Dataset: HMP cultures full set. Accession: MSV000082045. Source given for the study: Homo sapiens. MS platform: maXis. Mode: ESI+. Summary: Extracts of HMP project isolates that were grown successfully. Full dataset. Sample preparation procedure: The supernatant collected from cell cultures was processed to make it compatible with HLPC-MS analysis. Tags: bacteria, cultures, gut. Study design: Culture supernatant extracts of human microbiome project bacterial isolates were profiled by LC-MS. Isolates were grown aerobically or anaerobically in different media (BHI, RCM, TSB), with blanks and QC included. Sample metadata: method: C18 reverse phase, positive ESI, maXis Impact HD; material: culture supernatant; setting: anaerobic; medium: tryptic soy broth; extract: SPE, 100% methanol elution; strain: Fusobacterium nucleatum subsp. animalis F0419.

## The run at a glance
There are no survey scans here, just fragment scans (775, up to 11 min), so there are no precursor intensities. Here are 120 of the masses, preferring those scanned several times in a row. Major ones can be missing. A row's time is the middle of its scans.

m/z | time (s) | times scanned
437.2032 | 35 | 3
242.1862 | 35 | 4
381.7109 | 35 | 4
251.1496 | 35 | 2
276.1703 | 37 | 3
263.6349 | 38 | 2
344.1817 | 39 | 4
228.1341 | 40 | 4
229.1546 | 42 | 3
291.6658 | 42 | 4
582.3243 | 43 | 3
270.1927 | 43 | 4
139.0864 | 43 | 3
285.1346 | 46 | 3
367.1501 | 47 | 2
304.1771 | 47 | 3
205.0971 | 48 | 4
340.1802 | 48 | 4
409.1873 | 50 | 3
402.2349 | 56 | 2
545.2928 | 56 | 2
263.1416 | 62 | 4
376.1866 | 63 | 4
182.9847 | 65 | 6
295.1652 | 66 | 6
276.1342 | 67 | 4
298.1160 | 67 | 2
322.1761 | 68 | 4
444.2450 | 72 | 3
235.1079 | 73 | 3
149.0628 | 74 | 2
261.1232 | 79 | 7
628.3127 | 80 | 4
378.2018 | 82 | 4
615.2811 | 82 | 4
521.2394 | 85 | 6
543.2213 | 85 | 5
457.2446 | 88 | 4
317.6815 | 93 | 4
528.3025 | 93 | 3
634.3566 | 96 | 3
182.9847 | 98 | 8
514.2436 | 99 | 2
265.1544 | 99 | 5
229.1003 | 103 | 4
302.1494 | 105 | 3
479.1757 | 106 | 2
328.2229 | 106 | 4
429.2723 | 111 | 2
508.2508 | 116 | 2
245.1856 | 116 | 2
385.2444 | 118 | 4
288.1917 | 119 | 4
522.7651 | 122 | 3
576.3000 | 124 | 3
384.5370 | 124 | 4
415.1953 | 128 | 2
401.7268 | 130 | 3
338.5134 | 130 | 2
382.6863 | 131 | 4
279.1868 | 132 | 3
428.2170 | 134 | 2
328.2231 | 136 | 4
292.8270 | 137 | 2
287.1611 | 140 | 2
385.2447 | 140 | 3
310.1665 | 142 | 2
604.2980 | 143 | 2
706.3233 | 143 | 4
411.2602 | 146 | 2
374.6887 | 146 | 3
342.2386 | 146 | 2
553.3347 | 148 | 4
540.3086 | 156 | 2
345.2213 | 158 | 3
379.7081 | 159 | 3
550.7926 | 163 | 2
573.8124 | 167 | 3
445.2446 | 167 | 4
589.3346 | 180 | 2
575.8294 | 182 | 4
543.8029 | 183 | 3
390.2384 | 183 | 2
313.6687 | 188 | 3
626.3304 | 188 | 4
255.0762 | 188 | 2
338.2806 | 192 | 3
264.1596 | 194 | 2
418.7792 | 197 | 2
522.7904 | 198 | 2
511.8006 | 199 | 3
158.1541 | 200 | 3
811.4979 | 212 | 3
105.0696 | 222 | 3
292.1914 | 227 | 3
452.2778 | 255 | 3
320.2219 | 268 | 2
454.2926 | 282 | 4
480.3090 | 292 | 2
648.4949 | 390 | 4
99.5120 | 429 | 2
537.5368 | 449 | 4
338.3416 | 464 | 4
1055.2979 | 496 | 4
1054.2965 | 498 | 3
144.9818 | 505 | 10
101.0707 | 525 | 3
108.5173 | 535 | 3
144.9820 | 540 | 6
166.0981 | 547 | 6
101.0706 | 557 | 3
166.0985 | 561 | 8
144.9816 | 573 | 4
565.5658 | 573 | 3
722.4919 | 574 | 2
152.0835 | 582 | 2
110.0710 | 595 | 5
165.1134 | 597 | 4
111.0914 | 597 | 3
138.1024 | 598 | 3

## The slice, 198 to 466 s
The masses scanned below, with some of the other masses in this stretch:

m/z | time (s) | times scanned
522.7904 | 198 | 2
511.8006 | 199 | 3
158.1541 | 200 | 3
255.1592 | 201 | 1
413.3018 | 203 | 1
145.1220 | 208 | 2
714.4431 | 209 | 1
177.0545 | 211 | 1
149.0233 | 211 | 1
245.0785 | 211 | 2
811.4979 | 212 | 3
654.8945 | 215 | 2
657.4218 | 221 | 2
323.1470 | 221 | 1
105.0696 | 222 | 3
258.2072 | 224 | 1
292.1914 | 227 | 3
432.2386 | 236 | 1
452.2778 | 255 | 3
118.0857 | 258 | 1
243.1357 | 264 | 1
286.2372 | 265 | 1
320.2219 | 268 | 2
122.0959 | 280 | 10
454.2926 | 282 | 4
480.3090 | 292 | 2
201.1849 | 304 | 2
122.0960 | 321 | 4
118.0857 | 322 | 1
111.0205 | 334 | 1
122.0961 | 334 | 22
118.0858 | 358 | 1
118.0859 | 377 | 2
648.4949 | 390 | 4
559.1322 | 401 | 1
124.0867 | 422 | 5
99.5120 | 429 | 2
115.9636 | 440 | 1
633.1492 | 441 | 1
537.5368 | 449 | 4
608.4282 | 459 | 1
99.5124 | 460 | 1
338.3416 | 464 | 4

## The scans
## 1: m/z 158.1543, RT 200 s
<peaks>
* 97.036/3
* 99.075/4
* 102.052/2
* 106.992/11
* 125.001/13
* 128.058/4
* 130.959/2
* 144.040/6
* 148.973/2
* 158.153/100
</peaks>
Tentative composition C9H20NO+. A better scan would help confirm this.

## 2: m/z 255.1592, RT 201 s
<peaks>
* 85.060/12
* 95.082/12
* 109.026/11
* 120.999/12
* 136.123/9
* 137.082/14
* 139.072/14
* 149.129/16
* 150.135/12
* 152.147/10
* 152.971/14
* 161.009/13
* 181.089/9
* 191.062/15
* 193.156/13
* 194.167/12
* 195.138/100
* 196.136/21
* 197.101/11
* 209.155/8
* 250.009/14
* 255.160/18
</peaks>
Tentative composition C14H23O4+. Much of the strong signal is not assigned to this ion.

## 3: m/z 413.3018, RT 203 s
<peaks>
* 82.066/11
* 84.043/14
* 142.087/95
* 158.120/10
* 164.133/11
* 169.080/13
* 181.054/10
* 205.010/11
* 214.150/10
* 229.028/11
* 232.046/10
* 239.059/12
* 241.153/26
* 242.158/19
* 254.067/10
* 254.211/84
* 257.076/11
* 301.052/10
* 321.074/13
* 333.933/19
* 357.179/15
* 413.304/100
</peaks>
Low-mass fragments fit 142.087 C7H12NO2+, 82.066 C5H8N+. Candidate ion formulas, none certain: C22H41N2O5+, score 0.08.

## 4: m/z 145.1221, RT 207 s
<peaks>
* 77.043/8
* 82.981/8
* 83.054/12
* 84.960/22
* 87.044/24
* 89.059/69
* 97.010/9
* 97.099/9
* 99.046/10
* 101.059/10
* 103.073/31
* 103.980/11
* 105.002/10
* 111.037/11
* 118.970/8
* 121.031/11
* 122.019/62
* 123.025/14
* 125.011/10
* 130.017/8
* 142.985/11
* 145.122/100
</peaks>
Ion C8H17O2+, likely [M+H]+ of C8H16O2; structure open.

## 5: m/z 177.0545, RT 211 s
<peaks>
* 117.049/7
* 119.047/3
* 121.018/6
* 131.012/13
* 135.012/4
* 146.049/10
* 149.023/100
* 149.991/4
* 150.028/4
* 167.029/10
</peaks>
Ion C10H9O3+, likely [M+H]+ of C10H8O3; structure open. Confidence 0.88.
Assigned peaks: m/z 149.023 C8H5O3+

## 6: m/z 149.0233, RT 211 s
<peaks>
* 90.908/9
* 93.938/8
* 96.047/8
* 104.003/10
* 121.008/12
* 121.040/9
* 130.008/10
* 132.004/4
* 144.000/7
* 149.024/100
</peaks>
Tentative composition C8H5O3+. A better scan would help confirm this.

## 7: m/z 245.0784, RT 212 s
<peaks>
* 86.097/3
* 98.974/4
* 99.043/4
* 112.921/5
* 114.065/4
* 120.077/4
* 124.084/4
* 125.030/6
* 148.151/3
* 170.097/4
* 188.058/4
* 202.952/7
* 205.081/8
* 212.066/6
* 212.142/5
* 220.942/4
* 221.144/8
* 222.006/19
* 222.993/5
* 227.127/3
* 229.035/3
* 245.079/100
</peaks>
Low-mass fragments fit 114.065 C4H8N3O+, 86.097 C5H12N+.

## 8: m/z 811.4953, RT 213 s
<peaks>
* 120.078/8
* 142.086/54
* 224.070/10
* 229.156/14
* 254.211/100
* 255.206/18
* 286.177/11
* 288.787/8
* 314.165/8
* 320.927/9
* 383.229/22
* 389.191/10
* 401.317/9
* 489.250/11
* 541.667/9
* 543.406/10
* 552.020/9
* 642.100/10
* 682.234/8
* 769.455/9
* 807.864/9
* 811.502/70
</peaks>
No confident match or formula.

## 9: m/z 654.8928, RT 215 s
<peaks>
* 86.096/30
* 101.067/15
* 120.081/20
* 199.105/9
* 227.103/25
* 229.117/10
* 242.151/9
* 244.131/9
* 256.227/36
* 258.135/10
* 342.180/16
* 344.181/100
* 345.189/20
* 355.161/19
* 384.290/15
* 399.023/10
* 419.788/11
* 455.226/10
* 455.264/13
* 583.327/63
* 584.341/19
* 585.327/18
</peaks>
Low-mass fragments fit 120.081 C8H10N+, 86.096 C5H12N+.

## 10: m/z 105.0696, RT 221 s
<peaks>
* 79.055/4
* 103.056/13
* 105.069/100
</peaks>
Ion formula C8H9+; adduct and structure open. A better scan would help confirm this.

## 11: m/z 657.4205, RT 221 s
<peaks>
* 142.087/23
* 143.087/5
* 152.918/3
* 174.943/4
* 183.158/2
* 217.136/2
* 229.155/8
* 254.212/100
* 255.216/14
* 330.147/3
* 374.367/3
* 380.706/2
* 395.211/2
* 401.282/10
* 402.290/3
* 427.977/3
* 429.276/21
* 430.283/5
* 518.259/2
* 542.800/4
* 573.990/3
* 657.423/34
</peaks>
Tentative composition C36H57N4O7+. Confidence 0.57.
Assigned peaks: m/z 142.087 C7H12NO2+; m/z 229.155 C11H21N2O3+; m/z 254.212 C15H28NO2+; m/z 429.276 C25H37N2O4+; m/z 657.423 precursor

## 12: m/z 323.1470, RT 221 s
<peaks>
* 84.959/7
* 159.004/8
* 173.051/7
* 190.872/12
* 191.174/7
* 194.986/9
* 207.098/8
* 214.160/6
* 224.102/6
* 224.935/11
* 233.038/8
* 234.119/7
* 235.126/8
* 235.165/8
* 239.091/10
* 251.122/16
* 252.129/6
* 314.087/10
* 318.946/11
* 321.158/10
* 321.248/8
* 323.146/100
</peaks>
Tentative composition C15H24NaO6+. This ion alone may not settle the call.

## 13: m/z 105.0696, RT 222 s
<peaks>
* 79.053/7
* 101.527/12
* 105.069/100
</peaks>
Ion formula C8H9+; adduct and structure open. A better scan would help confirm this.

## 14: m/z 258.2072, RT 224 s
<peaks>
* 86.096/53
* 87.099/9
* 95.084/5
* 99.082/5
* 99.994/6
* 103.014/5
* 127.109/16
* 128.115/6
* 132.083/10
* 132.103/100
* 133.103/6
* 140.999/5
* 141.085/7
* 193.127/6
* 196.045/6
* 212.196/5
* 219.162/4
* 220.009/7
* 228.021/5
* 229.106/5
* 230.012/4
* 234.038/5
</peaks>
Ion formula C14H28NO3+; adduct and structure open. A better scan would help confirm this.

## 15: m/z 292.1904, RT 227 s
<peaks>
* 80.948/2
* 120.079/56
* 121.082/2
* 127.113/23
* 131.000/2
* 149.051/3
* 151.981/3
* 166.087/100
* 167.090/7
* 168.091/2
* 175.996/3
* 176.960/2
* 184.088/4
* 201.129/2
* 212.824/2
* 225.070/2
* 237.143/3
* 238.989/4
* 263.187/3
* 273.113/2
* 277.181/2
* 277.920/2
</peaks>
Ion formula C17H26NO3+; adduct and structure open. A better scan would help confirm this.

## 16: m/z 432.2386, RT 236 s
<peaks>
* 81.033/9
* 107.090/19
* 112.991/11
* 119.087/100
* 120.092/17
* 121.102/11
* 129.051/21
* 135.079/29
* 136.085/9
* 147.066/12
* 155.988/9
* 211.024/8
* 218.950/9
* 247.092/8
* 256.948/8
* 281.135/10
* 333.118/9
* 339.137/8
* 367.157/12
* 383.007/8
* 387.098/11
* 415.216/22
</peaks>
Tentative composition C24H34NO6+.

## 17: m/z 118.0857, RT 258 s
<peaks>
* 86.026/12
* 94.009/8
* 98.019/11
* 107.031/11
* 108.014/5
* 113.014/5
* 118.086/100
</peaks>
Tentative composition C5H12NO2+. A better scan would help confirm this.

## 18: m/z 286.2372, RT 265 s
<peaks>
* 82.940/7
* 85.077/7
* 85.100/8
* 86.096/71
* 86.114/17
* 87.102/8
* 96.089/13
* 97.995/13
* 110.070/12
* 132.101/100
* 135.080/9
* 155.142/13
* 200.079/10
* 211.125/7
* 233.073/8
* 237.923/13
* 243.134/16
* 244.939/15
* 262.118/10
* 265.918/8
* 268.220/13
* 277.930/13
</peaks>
Ion C16H32NO3+, likely [M+H]+ of C16H31NO3; structure open. Confidence 0.98. Likely class: Carboxylic acids and derivatives.
Assigned peaks: m/z 85.100 C6H13+; m/z 86.096 C5H12N+; m/z 132.101 C6H14NO2+; m/z 135.080 C9H11O+; m/z 155.142 C10H19O+

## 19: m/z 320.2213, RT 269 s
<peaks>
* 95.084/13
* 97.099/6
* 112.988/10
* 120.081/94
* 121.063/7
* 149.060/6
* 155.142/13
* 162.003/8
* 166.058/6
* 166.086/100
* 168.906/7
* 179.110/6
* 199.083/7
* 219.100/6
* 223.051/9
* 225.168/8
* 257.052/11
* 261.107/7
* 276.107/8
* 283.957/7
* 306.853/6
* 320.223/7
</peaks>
Ion C19H30NO3+, likely [M+H]+ of C19H29NO3; structure open. Confidence 0.96. Likely class: Carboxylic acids and derivatives.
Assigned peaks: m/z 95.084 C7H11+; m/z 120.081 C8H10N+; m/z 149.060 C9H9O2+; m/z 155.142 C10H19O+; m/z 166.086 C9H12NO2+; m/z 219.100 C13H15O3+; m/z 320.223 precursor
Ranked candidates for C19H29NO3 [M+H]+: Phe-C10:0, CCCCCCCCCC(=O)NC(Cc1ccccc1)C(=O)O: 0.09; 2-(3,7-dimethyloctanoylamino)-3-phenylpropanoic acid, CC(C)CCCC(C)CC(=O)NC(Cc1ccccc1)C(=O)O: 0.08; something else: 0.83

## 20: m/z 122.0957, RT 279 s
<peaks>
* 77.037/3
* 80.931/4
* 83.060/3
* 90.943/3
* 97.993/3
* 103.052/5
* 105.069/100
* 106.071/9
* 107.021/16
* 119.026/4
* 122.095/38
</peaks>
Ion formula C8H12N+; adduct and structure open. A better scan would help confirm this. Confidence 0.97.
Assigned peaks: m/z 105.069 C8H9+; m/z 122.095 precursor

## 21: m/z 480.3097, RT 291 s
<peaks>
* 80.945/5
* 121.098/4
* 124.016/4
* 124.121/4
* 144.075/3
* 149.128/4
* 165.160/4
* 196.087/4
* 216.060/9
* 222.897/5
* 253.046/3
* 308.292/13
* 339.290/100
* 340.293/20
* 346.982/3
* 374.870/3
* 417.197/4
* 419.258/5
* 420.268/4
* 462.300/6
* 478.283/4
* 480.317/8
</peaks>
lysophosphatidylethanolamine; LPE 18:1; C23H46NO7P; [M+H]+.
Assigned peaks: m/z 308.292 C20H38NO+; m/z 339.290 C21H39O3+; m/z 462.300 C23H45NO6P+

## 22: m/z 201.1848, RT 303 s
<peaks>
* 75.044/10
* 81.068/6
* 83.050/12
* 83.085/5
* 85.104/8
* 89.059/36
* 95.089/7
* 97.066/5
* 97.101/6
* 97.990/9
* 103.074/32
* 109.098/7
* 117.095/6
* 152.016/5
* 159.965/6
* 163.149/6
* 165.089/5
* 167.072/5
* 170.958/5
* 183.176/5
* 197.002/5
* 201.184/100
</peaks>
Ion C12H25O2+, likely [M+H]+ of C12H24O2; structure open. Confidence 0.77.
Assigned peaks: m/z 75.044 C3H7O2+; m/z 81.068 C6H9+; m/z 83.050 C5H7O+; m/z 83.085 C6H11+; m/z 97.101 C7H13+; m/z 103.074 C5H11O2+; m/z 201.184 precursor

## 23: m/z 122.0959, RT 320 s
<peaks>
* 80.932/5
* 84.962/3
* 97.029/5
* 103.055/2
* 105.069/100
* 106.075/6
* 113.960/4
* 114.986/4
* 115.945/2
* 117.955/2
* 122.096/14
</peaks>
Ion formula C8H12N+; adduct and structure open. Confidence 0.98. Likely class: Benzene and substituted derivatives. A better scan would help confirm this.
Assigned peaks: m/z 105.069 C8H9+; m/z 122.096 precursor

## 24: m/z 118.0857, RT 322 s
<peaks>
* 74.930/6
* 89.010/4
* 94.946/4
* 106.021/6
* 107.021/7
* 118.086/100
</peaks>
Tentative composition C5H12NO2+.

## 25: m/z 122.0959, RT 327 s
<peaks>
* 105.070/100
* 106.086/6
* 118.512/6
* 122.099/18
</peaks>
Ion formula C8H12N+; adduct and structure open. Confidence 1.00.
Assigned peaks: m/z 105.070 C8H9+

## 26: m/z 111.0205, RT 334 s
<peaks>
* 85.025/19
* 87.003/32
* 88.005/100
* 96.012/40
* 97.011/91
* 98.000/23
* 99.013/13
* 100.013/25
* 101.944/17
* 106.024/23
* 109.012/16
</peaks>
Ion C2H8O3P+, likely [M+H]+ of C2H7O3P; structure open. Much of the strong signal is not assigned to this ion.

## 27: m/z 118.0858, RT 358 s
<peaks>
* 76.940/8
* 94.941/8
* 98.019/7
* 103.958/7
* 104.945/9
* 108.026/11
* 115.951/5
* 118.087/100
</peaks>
Tentative composition C5H12NO2+.

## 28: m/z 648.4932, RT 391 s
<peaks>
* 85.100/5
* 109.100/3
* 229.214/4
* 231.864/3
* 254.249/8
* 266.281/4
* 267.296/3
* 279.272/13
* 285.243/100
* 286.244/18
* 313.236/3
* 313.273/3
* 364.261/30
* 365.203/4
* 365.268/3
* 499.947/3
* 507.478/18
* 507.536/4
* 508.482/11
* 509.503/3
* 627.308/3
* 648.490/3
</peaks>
Ion C35H71NO7P+, likely [M+H]+ of C35H70NO7P; structure open. Confidence 0.75.
Assigned peaks: m/z 85.100 C6H13+; m/z 254.249 C16H32NO+; m/z 285.243 C17H33O3+; m/z 364.261 C18H39NO4P+; m/z 507.478 C33H63O3+; m/z 648.490 precursor

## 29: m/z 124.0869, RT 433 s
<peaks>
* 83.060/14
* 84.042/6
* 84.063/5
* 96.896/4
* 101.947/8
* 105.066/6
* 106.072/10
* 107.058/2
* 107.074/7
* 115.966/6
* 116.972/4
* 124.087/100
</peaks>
Ion formula C6H10N3+; adduct and structure open.

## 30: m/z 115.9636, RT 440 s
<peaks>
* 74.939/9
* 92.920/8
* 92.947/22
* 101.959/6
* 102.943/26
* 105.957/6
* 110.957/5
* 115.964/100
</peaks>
Likely inorganic or metal-containing ion. A better scan would help confirm this. Confidence 0.63.

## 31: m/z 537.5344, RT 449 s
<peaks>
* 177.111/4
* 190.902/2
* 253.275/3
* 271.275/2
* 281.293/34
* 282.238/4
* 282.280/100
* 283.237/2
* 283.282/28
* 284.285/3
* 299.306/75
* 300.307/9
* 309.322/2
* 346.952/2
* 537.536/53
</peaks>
Tentatively N-[2-(hexadecanoylamino)ethyl]hexadecanamide, CCCCCCCCCCCCCCCC(=O)NCCNC(=O)CCCCCCCCCCCCCCC or a related isomer (C34H68N2O2, [M+H]+). Confidence 0.66.
Assigned peaks: m/z 281.293 C18H37N2+; m/z 282.280 C18H36NO+; m/z 299.306 C18H39N2O+; m/z 537.536 precursor

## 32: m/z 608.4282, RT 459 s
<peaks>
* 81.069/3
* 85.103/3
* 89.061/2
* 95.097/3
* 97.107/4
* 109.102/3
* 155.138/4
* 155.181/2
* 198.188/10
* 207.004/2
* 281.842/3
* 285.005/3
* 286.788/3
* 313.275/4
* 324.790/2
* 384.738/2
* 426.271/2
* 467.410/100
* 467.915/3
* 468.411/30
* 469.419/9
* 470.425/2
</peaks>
[M+H]+ of PE 26:0, C31H62NO8P (rule-based lipid annotation).
Assigned peaks: m/z 467.410 C29H55O4+

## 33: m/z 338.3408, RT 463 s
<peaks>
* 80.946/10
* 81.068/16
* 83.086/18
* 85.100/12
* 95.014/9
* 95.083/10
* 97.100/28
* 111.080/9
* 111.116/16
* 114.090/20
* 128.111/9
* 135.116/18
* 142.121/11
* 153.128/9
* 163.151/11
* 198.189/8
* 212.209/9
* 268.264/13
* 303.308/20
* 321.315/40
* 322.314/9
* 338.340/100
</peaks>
Ion C22H44NO+, likely [M+H]+ of C22H43NO; structure open.

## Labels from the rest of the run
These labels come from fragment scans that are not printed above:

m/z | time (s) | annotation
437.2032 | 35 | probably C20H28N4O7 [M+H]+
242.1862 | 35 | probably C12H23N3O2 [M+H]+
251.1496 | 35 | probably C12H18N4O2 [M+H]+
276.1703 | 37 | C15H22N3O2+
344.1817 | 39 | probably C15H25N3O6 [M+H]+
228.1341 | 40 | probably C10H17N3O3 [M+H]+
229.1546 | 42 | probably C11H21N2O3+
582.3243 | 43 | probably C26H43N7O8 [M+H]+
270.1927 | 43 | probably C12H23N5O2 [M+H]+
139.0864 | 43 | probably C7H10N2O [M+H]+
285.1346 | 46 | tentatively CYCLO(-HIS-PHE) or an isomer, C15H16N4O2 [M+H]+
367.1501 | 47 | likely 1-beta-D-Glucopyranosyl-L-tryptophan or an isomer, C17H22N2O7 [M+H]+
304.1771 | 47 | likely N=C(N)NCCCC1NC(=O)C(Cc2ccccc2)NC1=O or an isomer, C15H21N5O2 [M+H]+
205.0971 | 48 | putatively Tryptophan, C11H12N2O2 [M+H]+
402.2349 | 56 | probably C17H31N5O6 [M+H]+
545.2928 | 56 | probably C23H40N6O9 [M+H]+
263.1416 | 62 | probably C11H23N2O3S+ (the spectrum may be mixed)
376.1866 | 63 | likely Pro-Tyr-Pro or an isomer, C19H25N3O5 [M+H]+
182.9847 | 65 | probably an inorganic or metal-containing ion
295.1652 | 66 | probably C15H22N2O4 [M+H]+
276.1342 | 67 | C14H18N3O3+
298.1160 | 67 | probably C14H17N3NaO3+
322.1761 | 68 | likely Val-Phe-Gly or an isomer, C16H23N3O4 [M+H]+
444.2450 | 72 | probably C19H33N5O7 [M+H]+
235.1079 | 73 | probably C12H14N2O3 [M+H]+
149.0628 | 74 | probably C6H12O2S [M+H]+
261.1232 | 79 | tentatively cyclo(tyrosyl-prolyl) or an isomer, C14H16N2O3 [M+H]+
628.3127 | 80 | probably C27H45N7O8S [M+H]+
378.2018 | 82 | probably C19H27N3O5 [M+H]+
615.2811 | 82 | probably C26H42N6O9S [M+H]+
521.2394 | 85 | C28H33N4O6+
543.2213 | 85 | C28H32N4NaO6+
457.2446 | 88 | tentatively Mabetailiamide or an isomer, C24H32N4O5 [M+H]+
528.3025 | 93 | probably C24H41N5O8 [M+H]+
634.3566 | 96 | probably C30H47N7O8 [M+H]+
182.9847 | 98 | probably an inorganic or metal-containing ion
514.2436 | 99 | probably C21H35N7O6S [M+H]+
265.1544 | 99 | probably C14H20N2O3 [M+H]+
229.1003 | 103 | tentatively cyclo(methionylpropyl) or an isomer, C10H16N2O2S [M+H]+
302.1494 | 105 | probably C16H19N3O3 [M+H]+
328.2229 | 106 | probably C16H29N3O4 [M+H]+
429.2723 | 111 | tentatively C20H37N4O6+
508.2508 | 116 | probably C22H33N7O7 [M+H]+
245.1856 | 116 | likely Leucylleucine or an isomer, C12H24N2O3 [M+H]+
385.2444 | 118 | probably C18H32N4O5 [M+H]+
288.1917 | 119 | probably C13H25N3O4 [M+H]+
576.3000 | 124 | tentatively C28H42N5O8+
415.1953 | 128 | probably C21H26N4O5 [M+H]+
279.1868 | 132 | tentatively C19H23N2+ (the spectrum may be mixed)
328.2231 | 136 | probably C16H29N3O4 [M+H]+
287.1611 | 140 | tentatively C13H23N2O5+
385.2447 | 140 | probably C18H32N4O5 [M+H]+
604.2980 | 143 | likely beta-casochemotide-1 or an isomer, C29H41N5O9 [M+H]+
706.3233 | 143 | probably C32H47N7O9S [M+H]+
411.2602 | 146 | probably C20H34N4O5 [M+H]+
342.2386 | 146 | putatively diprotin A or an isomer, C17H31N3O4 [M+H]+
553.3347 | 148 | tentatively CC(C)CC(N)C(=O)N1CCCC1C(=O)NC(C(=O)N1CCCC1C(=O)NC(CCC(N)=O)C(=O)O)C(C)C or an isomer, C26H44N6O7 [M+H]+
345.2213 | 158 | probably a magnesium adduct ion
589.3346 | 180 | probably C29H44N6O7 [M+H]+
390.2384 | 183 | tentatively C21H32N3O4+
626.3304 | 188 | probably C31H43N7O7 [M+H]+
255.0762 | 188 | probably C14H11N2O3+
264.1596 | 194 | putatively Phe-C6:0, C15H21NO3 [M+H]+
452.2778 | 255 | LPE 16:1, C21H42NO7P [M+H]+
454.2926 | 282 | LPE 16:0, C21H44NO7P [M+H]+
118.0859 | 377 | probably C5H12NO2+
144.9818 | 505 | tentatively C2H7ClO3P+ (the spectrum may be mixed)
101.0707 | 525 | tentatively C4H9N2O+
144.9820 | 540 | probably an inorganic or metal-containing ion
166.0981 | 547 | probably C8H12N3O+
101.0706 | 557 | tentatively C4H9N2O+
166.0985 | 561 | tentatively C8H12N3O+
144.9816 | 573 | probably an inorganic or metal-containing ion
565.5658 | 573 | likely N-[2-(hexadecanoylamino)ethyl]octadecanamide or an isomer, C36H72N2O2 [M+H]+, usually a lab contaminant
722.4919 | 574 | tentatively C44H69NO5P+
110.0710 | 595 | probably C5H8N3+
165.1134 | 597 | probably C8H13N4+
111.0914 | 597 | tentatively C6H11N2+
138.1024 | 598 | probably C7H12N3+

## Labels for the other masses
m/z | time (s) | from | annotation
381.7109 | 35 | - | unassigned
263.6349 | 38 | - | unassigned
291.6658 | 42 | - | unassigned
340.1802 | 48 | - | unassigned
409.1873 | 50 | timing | probably [2M+H]+ of the molecule that gives 205.0971 (putatively Tryptophan)
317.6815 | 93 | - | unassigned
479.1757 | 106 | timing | probably [2M+Na]+ of the molecule that gives 229.1003 (tentatively cyclo(methionylpropyl) or an isomer)
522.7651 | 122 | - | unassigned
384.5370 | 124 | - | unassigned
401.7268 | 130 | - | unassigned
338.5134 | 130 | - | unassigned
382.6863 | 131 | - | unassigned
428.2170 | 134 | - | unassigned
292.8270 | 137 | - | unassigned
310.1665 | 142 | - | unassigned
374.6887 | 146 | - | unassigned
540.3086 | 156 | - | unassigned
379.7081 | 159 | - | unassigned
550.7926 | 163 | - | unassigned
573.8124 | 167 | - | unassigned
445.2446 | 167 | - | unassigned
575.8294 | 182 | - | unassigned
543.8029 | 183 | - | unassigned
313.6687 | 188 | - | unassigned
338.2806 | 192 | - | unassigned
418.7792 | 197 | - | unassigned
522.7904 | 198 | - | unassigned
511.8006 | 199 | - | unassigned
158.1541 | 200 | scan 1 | tentatively C9H20NO+
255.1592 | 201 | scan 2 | tentatively C14H23O4+ (the spectrum may be mixed)
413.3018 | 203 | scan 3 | unassigned
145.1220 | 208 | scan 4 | probably C8H16O2 [M+H]+
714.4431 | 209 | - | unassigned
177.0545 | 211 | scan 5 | probably C10H8O3 [M+H]+
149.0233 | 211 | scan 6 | tentatively C8H5O3+
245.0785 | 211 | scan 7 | unassigned
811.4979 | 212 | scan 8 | unassigned
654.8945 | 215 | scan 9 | unassigned
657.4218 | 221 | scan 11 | tentatively C36H57N4O7+
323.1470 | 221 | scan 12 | tentatively C15H24NaO6+
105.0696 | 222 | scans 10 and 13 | probably C8H9+
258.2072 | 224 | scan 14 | probably C14H28NO3+
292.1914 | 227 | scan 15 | probably C17H26NO3+
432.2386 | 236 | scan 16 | tentatively C24H34NO6+
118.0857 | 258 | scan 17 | tentatively C5H12NO2+
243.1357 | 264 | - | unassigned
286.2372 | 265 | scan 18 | probably C16H31NO3 [M+H]+
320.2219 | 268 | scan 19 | probably C19H29NO3 [M+H]+
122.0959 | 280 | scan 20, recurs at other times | probably C8H12N+ (perhaps background, or a peak's tail)
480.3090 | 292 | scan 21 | LPE 18:1, C23H46NO7P [M+H]+
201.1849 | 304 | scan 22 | probably C12H24O2 [M+H]+
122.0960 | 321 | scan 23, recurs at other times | probably C8H12N+ (perhaps background, or a peak's tail)
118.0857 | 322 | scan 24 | tentatively C5H12NO2+
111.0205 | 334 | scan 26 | probably C2H7O3P [M+H]+ (the spectrum may be mixed)
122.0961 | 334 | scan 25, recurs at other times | C8H12N+ (perhaps background, or a peak's tail)
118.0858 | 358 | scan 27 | tentatively C5H12NO2+
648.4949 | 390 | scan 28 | probably C35H70NO7P [M+H]+
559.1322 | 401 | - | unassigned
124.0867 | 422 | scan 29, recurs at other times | probably C6H10N3+ (perhaps background, or a peak's tail)
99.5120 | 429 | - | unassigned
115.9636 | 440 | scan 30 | probably an inorganic or metal-containing ion
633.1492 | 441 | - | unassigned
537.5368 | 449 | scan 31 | tentatively N-[2-(hexadecanoylamino)ethyl]hexadecanamide or an isomer, C34H68N2O2 [M+H]+, usually a lab contaminant
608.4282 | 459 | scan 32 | PE 26:0, C31H62NO8P [M+H]+
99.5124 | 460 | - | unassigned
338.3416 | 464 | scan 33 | probably C22H43NO [M+H]+
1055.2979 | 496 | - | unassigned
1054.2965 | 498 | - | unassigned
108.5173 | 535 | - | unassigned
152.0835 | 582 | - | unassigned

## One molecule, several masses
- At 48 s, 2 masses probably come from one molecule, putatively Tryptophan (C11H12N2O2): 205.0971 [M+H]+ and 409.1873 [2M+H]+.
- At 103 s, 2 masses probably come from one molecule, tentatively cyclo(methionylpropyl) or an isomer (C10H16N2O2S): 229.1003 [M+H]+ and 479.1757 [2M+Na]+.